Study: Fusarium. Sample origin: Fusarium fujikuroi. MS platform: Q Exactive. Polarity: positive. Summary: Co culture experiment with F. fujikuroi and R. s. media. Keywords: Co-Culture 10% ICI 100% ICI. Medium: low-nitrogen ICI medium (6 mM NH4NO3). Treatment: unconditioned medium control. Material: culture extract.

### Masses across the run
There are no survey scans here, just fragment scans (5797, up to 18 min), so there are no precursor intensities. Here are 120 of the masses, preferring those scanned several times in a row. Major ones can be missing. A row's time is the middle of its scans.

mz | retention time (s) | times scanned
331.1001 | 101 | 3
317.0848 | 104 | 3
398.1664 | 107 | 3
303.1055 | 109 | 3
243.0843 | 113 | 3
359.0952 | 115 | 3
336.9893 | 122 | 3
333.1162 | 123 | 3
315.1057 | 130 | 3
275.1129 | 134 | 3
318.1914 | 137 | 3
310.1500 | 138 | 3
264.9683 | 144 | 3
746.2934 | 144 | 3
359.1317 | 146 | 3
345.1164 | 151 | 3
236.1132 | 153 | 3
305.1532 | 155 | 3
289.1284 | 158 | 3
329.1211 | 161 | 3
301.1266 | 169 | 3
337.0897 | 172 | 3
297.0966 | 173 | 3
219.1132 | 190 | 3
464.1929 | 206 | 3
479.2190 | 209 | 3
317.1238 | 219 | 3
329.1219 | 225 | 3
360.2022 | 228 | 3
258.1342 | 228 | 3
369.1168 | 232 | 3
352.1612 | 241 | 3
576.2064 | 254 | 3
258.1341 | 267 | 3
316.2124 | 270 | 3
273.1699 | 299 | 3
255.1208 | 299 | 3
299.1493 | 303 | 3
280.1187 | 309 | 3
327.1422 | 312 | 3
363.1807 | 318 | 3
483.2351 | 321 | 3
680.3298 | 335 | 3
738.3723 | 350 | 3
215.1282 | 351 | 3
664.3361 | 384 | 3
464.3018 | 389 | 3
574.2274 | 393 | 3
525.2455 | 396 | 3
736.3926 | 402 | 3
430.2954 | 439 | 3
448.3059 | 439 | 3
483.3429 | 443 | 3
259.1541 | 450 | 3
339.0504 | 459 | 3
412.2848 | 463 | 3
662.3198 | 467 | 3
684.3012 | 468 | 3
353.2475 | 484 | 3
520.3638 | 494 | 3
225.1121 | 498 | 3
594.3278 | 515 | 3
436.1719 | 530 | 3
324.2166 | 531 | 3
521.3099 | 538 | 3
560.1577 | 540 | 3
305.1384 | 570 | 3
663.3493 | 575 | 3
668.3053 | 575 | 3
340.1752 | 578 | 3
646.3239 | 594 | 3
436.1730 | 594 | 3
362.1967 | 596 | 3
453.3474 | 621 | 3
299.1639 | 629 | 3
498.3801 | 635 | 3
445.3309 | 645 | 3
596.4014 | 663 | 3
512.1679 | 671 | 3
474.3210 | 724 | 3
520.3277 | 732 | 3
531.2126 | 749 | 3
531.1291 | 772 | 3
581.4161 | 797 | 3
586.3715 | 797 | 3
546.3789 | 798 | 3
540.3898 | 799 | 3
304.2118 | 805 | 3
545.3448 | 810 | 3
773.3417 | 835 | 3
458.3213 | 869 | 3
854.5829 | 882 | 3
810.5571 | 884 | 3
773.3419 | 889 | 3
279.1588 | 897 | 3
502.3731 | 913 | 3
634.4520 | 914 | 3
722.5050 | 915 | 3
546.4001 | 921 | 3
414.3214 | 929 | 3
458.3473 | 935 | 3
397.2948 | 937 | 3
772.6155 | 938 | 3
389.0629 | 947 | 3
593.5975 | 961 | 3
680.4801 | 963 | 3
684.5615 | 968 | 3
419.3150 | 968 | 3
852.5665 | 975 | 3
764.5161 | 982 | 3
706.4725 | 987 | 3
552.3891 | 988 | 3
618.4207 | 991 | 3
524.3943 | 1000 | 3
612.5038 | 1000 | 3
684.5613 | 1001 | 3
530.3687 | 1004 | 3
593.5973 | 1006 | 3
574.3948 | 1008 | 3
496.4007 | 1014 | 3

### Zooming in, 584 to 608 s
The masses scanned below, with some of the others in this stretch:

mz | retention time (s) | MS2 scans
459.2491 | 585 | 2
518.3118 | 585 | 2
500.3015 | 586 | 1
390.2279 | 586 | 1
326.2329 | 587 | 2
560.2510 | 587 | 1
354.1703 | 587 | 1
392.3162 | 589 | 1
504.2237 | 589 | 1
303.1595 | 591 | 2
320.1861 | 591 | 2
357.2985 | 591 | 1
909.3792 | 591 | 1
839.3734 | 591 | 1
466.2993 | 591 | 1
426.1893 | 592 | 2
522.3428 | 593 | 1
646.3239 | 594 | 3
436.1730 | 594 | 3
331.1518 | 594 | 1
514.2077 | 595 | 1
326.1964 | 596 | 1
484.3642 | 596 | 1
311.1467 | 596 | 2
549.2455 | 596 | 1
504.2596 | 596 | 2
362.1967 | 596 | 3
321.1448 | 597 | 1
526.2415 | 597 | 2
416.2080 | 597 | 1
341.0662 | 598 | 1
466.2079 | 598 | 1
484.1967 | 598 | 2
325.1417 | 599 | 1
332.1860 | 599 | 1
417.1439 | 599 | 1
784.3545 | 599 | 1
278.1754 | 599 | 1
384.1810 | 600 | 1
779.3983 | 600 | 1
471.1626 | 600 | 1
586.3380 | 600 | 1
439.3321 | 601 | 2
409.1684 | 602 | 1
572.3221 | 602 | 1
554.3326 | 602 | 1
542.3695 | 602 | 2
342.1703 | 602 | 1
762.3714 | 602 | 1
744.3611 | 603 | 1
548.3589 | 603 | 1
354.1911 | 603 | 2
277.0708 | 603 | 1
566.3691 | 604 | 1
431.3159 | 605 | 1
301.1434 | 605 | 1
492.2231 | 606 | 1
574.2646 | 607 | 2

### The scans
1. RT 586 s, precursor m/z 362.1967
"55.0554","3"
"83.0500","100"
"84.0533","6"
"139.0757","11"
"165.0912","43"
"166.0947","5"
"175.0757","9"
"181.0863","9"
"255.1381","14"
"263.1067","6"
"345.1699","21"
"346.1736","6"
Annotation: Ion C20H28NO5+, likely [M+NH4]+ of C20H24O5; structure open. Estimated probability 0.99.
Annotated peaks:
  m/z 345.1699 C20H25O5+
  m/z 263.1067 C18H15O2+
  m/z 255.1381 C17H19O2+
  m/z 181.0863 C10H13O3+
  m/z 175.0757 C11H11O2+
  m/z 165.0912 C10H13O2+
  m/z 139.0757 C8H11O2+
  m/z 83.0500 C5H7O+

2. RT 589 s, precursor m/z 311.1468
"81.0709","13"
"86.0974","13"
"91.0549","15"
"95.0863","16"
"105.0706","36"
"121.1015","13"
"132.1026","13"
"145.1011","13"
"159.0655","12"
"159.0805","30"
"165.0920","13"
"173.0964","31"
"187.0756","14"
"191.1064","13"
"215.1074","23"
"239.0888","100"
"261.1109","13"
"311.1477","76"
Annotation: Fragments with one fitting formula: 145.1011 C11H13+, 132.1026 C6H14NO2+, 121.1015 C9H13+, 105.0706 C8H9+, 95.0863 C7H11+, 91.0549 C7H7+, 86.0974 C5H12N+, 81.0709 C6H9+.

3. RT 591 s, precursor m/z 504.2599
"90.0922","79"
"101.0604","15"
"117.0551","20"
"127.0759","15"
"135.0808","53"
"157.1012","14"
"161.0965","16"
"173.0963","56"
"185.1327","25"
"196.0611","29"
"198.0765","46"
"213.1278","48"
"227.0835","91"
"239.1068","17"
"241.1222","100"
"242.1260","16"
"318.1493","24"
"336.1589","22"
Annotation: Ion C27H38NO8+, likely [M+H]+ of C27H37NO8; structure open. Estimated probability 0.88.
Annotated peaks:
  m/z 336.1589 C18H24O6+•
  m/z 241.1222 C16H17O2+
  m/z 239.1068 C16H15O2+
  m/z 213.1278 C15H17O+
  m/z 198.0765 C9H12NO4+
  m/z 196.0611 C9H10NO4+
  m/z 185.1327 C14H17+
  m/z 173.0963 C12H13O+
  m/z 161.0965 C11H13O+
  m/z 157.1012 C12H13+
  m/z 135.0808 C9H11O+
  m/z 127.0759 C7H11O2+
  m/z 117.0551 C5H9O3+
  m/z 101.0604 C5H9O2+
  m/z 90.0922 C4H12NO+

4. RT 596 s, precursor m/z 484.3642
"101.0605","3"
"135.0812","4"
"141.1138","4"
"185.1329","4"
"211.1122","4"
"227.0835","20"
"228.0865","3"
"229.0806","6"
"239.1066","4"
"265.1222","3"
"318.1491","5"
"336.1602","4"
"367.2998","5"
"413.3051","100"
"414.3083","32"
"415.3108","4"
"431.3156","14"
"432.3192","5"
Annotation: Tentatively CC(CCCC(C)(O)C(=O)O)C1CCC2C3C(O)CC4CC(O)CCC4(C)C3CC(O)C12C or a related isomer (C27H46O6, [M+NH4]+). Estimated probability 0.50.
Annotated peaks:
  m/z 431.3156 C27H43O4+
  m/z 413.3051 C27H41O3+
  m/z 367.2998 C26H39O+
  m/z 185.1329 C14H17+

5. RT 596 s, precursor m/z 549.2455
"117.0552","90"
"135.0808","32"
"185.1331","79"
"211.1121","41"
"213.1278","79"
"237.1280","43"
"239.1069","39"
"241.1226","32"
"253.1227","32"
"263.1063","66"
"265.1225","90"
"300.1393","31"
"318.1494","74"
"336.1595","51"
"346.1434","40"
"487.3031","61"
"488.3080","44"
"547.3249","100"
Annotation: Fragments with one fitting formula: 117.0552 C5H9O3+.

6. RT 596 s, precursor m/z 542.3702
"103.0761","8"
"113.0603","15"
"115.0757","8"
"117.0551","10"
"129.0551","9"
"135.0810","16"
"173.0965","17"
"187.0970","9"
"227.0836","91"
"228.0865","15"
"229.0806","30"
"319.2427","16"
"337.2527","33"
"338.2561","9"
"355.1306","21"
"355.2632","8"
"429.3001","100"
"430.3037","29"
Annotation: Best ion formula, uncertain: C29H52NO8+. A better scan would help confirm this.

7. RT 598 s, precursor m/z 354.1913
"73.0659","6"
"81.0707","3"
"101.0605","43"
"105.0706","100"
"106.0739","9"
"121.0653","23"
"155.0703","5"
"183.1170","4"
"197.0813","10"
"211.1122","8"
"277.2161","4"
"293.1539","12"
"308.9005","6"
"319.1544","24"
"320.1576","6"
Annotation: Ion C18H28NO6+, likely [M+NH4]+ of C18H24O6; structure open. Estimated probability 0.89.
Annotated peaks:
  m/z 319.1544 C18H23O5+
  m/z 211.1122 C15H15O+
  m/z 197.0813 C10H13O4+
  m/z 155.0703 C8H11O3+
  m/z 121.0653 C8H9O+
  m/z 105.0706 C8H9+
  m/z 101.0605 C5H9O2+
  m/z 73.0659 C4H9O+

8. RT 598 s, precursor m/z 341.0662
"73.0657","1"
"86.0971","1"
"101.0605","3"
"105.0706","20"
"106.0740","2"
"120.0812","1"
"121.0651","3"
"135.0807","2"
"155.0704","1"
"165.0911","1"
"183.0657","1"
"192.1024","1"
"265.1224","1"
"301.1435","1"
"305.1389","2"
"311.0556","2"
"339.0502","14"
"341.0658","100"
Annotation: Fragments with one fitting formula: 120.0812 C8H10N+, 105.0706 C8H9+, 101.0605 C5H9O2+, 73.0657 C4H9O+.

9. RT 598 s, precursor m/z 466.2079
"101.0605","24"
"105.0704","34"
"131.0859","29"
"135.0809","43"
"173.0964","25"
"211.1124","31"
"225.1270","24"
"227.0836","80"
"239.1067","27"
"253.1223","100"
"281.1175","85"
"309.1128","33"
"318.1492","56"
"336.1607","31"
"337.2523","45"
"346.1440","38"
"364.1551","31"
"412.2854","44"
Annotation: Candidate ion formulas, none certain: C24H33KN3O4+, score 0.51. The first would be C24H33N3O4 as [M+K]+. Assuming C24H33KN3O4+: assigned ions: 346.1440 C17H25KNO4+, 336.1607 C21H22NO3+, 309.1128 C19H17O4+, 239.1067 C16H15O2+, 211.1124 C15H15O+, 173.0964 C12H13O+, 135.0809 C9H11O+, 131.0859 C10H11+, 105.0704 C8H9+, 101.0605 C5H9O2+.

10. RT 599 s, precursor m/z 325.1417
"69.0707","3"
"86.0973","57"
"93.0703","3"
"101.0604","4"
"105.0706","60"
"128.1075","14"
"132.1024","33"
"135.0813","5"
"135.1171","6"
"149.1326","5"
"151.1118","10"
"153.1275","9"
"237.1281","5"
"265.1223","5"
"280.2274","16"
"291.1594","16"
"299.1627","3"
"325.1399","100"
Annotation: Fragments with one fitting formula: 149.1326 C11H17+, 135.1171 C10H15+, 135.0813 C9H11O+, 105.0706 C8H9+, 101.0604 C5H9O2+, 93.0703 C7H9+, 86.0973 C5H12N+, 69.0707 C5H9+. Often a marker: 86.0973 (leucine or isoleucine immonium); isomers are possible.

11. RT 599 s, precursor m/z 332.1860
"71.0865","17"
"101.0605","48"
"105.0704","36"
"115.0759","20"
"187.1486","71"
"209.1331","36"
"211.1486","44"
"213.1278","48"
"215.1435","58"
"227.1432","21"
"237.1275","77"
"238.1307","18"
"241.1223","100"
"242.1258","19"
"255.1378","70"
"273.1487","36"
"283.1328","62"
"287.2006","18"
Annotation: Best ion formula, uncertain: C19H26NO4+. Estimated probability 0.65.
Annotated peaks:
  m/z 283.1328 C18H19O3+
  m/z 273.1487 C17H21O3+
  m/z 255.1378 C17H19O2+
  m/z 241.1223 C16H17O2+
  m/z 237.1275 C17H17O+
  m/z 227.1432 C16H19O+
  m/z 215.1435 C15H19O+
  m/z 213.1278 C15H17O+
  m/z 211.1486 C16H19+
  m/z 209.1331 C16H17+
  m/z 187.1486 C14H19+
  m/z 115.0759 C6H11O2+
  m/z 105.0704 C8H9+
  m/z 101.0605 C5H9O2+
  m/z 71.0865 C5H11+

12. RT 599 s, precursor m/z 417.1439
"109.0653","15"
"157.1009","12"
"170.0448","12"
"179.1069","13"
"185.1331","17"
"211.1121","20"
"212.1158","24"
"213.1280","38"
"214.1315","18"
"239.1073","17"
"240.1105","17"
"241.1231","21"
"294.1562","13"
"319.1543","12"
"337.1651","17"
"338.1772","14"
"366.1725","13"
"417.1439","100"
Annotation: Fragments with one fitting formula: 157.1009 C12H13+, 109.0653 C7H9O+.

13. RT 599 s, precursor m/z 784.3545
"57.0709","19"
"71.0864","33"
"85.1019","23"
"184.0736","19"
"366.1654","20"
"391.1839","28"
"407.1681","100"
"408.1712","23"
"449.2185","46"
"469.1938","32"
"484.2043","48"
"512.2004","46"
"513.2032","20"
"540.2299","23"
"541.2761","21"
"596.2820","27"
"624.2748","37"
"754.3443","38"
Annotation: Mass differences fit CH2O to 754.3443. Fragments with one fitting formula: 85.1019 C6H13+, 71.0864 C5H11+, 57.0709 C4H9+.

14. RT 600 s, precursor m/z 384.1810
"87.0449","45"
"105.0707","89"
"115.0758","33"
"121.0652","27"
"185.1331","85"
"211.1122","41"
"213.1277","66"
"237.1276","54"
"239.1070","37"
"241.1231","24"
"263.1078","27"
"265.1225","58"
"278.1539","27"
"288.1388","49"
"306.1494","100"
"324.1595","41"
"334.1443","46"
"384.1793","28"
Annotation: Ion C22H26NO5+, likely [M+H]+ of C22H25NO5; structure open. Estimated probability 0.79.
Annotated peaks:
  m/z 384.1793 C22H26NO5+ (precursor)
  m/z 334.1443 C21H20NO3+
  m/z 324.1595 C20H22NO3+
  m/z 306.1494 C20H20NO2+
  m/z 288.1388 C20H18NO+
  m/z 278.1539 C19H20NO+
  m/z 265.1225 C18H17O2+
  m/z 263.1078 C18H15O2+
  m/z 241.1231 C16H17O2+
  m/z 239.1070 C16H15O2+
  m/z 237.1276 C17H17O+
  m/z 213.1277 C15H17O+
  m/z 211.1122 C15H15O+
  m/z 185.1331 C14H17+
  m/z 121.0652 C8H9O+
  m/z 115.0758 C6H11O2+
  m/z 105.0707 C8H9+
  m/z 87.0449 C4H7O2+

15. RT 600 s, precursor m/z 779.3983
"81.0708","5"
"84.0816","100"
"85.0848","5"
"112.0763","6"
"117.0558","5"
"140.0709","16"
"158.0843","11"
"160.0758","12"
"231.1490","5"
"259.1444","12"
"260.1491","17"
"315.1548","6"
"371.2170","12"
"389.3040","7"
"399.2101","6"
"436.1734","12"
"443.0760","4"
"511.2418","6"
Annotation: Fragments with one fitting formula: 117.0558 C5H9O3+, 112.0763 C6H10NO+, 84.0816 C5H10N+. Often a marker: 84.0816 (lysine or pipecolate immonium); isomers are possible.

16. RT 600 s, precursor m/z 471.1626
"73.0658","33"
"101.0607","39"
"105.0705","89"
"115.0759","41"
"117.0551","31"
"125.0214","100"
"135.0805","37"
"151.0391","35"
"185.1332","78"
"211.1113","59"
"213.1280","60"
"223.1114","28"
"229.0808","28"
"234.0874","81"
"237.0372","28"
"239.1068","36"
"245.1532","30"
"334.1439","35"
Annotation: Fragments with one fitting formula: 117.0551 C5H9O3+, 115.0759 C6H11O2+, 105.0705 C8H9+, 101.0607 C5H9O2+, 73.0658 C4H9O+.

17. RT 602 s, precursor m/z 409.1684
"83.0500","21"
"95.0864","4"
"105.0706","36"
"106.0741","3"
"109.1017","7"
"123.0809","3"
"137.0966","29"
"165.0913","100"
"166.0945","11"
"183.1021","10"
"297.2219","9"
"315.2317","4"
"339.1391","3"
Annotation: Fragments with one fitting formula: 109.1017 C8H13+, 105.0706 C8H9+, 83.0500 C5H7O+.

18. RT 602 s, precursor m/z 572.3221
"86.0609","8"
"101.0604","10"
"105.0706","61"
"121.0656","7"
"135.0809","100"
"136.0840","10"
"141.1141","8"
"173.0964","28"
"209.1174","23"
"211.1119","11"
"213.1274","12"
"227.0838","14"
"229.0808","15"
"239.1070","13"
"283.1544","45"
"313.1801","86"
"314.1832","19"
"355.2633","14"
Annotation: Fragments with one fitting formula: 121.0656 C8H9O+, 105.0706 C8H9+, 101.0604 C5H9O2+, 86.0609 C4H8NO+.

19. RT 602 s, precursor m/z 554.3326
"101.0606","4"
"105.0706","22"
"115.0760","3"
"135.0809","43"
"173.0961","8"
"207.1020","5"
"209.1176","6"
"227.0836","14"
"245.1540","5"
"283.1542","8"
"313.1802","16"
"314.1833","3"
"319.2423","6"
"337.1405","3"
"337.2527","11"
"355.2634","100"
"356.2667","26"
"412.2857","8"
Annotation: Fragments with one fitting formula: 105.0706 C8H9+. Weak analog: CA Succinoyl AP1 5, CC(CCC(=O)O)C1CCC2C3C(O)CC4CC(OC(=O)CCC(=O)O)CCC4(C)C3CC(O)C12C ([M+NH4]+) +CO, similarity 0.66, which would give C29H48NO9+.

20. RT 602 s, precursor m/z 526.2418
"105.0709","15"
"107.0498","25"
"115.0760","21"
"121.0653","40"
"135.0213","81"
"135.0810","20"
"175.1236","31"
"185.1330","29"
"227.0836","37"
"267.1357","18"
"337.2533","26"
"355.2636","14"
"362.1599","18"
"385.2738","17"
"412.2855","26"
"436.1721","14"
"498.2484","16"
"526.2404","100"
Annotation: Ion C27H37NNaO8+, likely [M+Na]+ of C27H37NO8; structure open. This ion alone may not settle the call. Estimated probability 0.86.
Annotated peaks:
  m/z 526.2404 C27H37NNaO8+ (precursor)
  m/z 498.2484 C26H37NNaO7+
  m/z 436.1721 C23H27NNaO6+
  m/z 385.2738 C25H37O3+
  m/z 267.1357 C16H20NaO2+
  m/z 185.1330 C14H17+
  m/z 135.0810 C9H11O+
  m/z 121.0653 C8H9O+
  m/z 115.0760 C6H11O2+
  m/z 107.0498 C7H7O+
  m/z 105.0709 C8H9+

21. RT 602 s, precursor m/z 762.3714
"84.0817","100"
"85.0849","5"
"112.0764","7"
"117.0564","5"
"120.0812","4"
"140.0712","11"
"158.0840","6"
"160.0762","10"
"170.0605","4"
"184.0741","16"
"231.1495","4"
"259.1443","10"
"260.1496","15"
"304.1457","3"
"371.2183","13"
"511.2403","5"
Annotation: Fragments with one fitting formula: 112.0764 C6H10NO+, 84.0817 C5H10N+. Often a marker: 84.0817 (lysine or pipecolate immonium); isomers are possible.

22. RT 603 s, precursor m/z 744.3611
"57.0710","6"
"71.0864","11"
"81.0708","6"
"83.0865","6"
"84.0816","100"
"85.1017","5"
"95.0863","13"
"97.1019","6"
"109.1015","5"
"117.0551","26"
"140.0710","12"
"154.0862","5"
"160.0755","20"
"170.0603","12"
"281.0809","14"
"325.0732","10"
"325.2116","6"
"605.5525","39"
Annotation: Fragments with one fitting formula: 117.0551 C5H9O3+, 97.1019 C7H13+, 95.0863 C7H11+, 84.0816 C5H10N+, 83.0865 C6H11+, 81.0708 C6H9+, 71.0864 C5H11+, 57.0710 C4H9+. Often a marker: 84.0816 (lysine or pipecolate immonium); isomers are possible.

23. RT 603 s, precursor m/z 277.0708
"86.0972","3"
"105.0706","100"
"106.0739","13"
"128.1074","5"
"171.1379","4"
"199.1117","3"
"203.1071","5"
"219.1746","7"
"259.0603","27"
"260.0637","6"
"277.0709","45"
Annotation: Ion C14H13O6+, likely [M+H]+ of C14H12O6; structure open. Estimated probability 0.78.
Annotated peaks:
  m/z 277.0709 C14H13O6+ (precursor)
  m/z 259.0603 C14H11O5+
  m/z 105.0706 C8H9+

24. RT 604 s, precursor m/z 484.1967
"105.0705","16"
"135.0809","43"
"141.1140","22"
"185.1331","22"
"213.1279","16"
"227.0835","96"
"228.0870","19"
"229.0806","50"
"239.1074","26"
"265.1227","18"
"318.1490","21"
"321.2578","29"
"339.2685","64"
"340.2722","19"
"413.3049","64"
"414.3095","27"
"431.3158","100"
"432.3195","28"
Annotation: Composition C26H30NO8+; not identified further. A better scan would help confirm this.

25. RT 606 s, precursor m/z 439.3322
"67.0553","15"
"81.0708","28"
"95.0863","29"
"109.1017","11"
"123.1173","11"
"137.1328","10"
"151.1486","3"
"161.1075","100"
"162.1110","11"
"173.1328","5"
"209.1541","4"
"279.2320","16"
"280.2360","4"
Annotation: Best ion formula, uncertain: C28H43N2O2+. Estimated probability 0.50.
Annotated peaks:
  m/z 279.2320 C18H31O2+
  m/z 209.1541 C13H21O2+
  m/z 173.1328 C13H17+
  m/z 161.1075 C10H13N2+
  m/z 137.1328 C10H17+
  m/z 123.1173 C9H15+
  m/z 109.1017 C8H13+
  m/z 95.0863 C7H11+
  m/z 81.0708 C6H9+
  m/z 67.0553 C5H7+

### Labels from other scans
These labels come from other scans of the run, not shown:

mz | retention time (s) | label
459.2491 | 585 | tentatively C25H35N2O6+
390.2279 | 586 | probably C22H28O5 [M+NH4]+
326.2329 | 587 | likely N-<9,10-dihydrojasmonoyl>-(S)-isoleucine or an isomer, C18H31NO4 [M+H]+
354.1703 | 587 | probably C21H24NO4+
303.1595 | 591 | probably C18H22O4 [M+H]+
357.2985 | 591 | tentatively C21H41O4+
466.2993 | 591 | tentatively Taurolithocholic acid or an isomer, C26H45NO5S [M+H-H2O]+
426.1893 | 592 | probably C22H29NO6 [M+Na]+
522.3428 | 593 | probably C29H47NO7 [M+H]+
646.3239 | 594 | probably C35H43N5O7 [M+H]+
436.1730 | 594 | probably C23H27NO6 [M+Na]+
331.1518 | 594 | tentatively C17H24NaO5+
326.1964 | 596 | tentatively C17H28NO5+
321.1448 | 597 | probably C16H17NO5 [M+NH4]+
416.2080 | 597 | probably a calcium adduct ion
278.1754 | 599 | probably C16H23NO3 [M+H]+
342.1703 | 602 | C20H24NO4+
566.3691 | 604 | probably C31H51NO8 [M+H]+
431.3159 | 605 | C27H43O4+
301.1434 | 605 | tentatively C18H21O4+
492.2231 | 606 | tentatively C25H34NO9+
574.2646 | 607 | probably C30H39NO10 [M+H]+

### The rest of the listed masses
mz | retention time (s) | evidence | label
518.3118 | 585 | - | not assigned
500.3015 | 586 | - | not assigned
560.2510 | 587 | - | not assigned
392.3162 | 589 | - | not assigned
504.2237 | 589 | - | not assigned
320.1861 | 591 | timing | probably [M+NH4]+ of the molecule that gives 303.1595 (C18H22O4)
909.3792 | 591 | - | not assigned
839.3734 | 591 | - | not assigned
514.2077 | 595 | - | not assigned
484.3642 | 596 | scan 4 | tentatively CC(CCCC(C)(O)C(=O)O)C1CCC2C3C(O)CC4CC(O)CCC4(C)C3CC(O)C12C or an isomer, C27H46O6 [M+NH4]+
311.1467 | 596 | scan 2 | not assigned
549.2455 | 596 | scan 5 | not assigned
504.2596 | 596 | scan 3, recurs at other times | probably C27H37NO8 [M+H]+ (perhaps background, or a peak's tail)
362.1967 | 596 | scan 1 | probably C20H24O5 [M+NH4]+
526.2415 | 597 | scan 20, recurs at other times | probably C27H37NO8 [M+Na]+ (perhaps background, or a peak's tail)
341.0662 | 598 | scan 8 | not assigned
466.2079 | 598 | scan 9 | not assigned
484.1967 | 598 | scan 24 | probably C26H30NO8+
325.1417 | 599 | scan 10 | not assigned
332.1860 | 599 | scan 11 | tentatively C19H26NO4+
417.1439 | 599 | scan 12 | not assigned
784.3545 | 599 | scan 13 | not assigned
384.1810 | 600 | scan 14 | probably C22H25NO5 [M+H]+
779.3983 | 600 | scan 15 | not assigned
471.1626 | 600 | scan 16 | not assigned
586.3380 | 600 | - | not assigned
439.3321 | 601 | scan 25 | tentatively C28H43N2O2+
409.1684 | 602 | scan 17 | not assigned
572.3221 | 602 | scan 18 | not assigned
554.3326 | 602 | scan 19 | not assigned
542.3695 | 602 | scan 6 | tentatively C29H52NO8+
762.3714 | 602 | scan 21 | not assigned
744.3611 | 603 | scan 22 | not assigned
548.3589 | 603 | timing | probably [M+H-H2O]+ of the molecule that gives 566.3691 (C31H51NO8)
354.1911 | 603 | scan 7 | probably C18H24O6 [M+NH4]+
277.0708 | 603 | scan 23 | probably C14H12O6 [M+H]+

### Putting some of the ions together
- At 591 s, 2 masses probably come from one molecule, C18H22O4: 303.1595 [M+H]+ and 320.1861 [M+NH4]+.
- At 604 s, 2 masses probably come from one molecule, C31H51NO8: 566.3691 [M+H]+ and 548.3589 [M+H-H2O]+.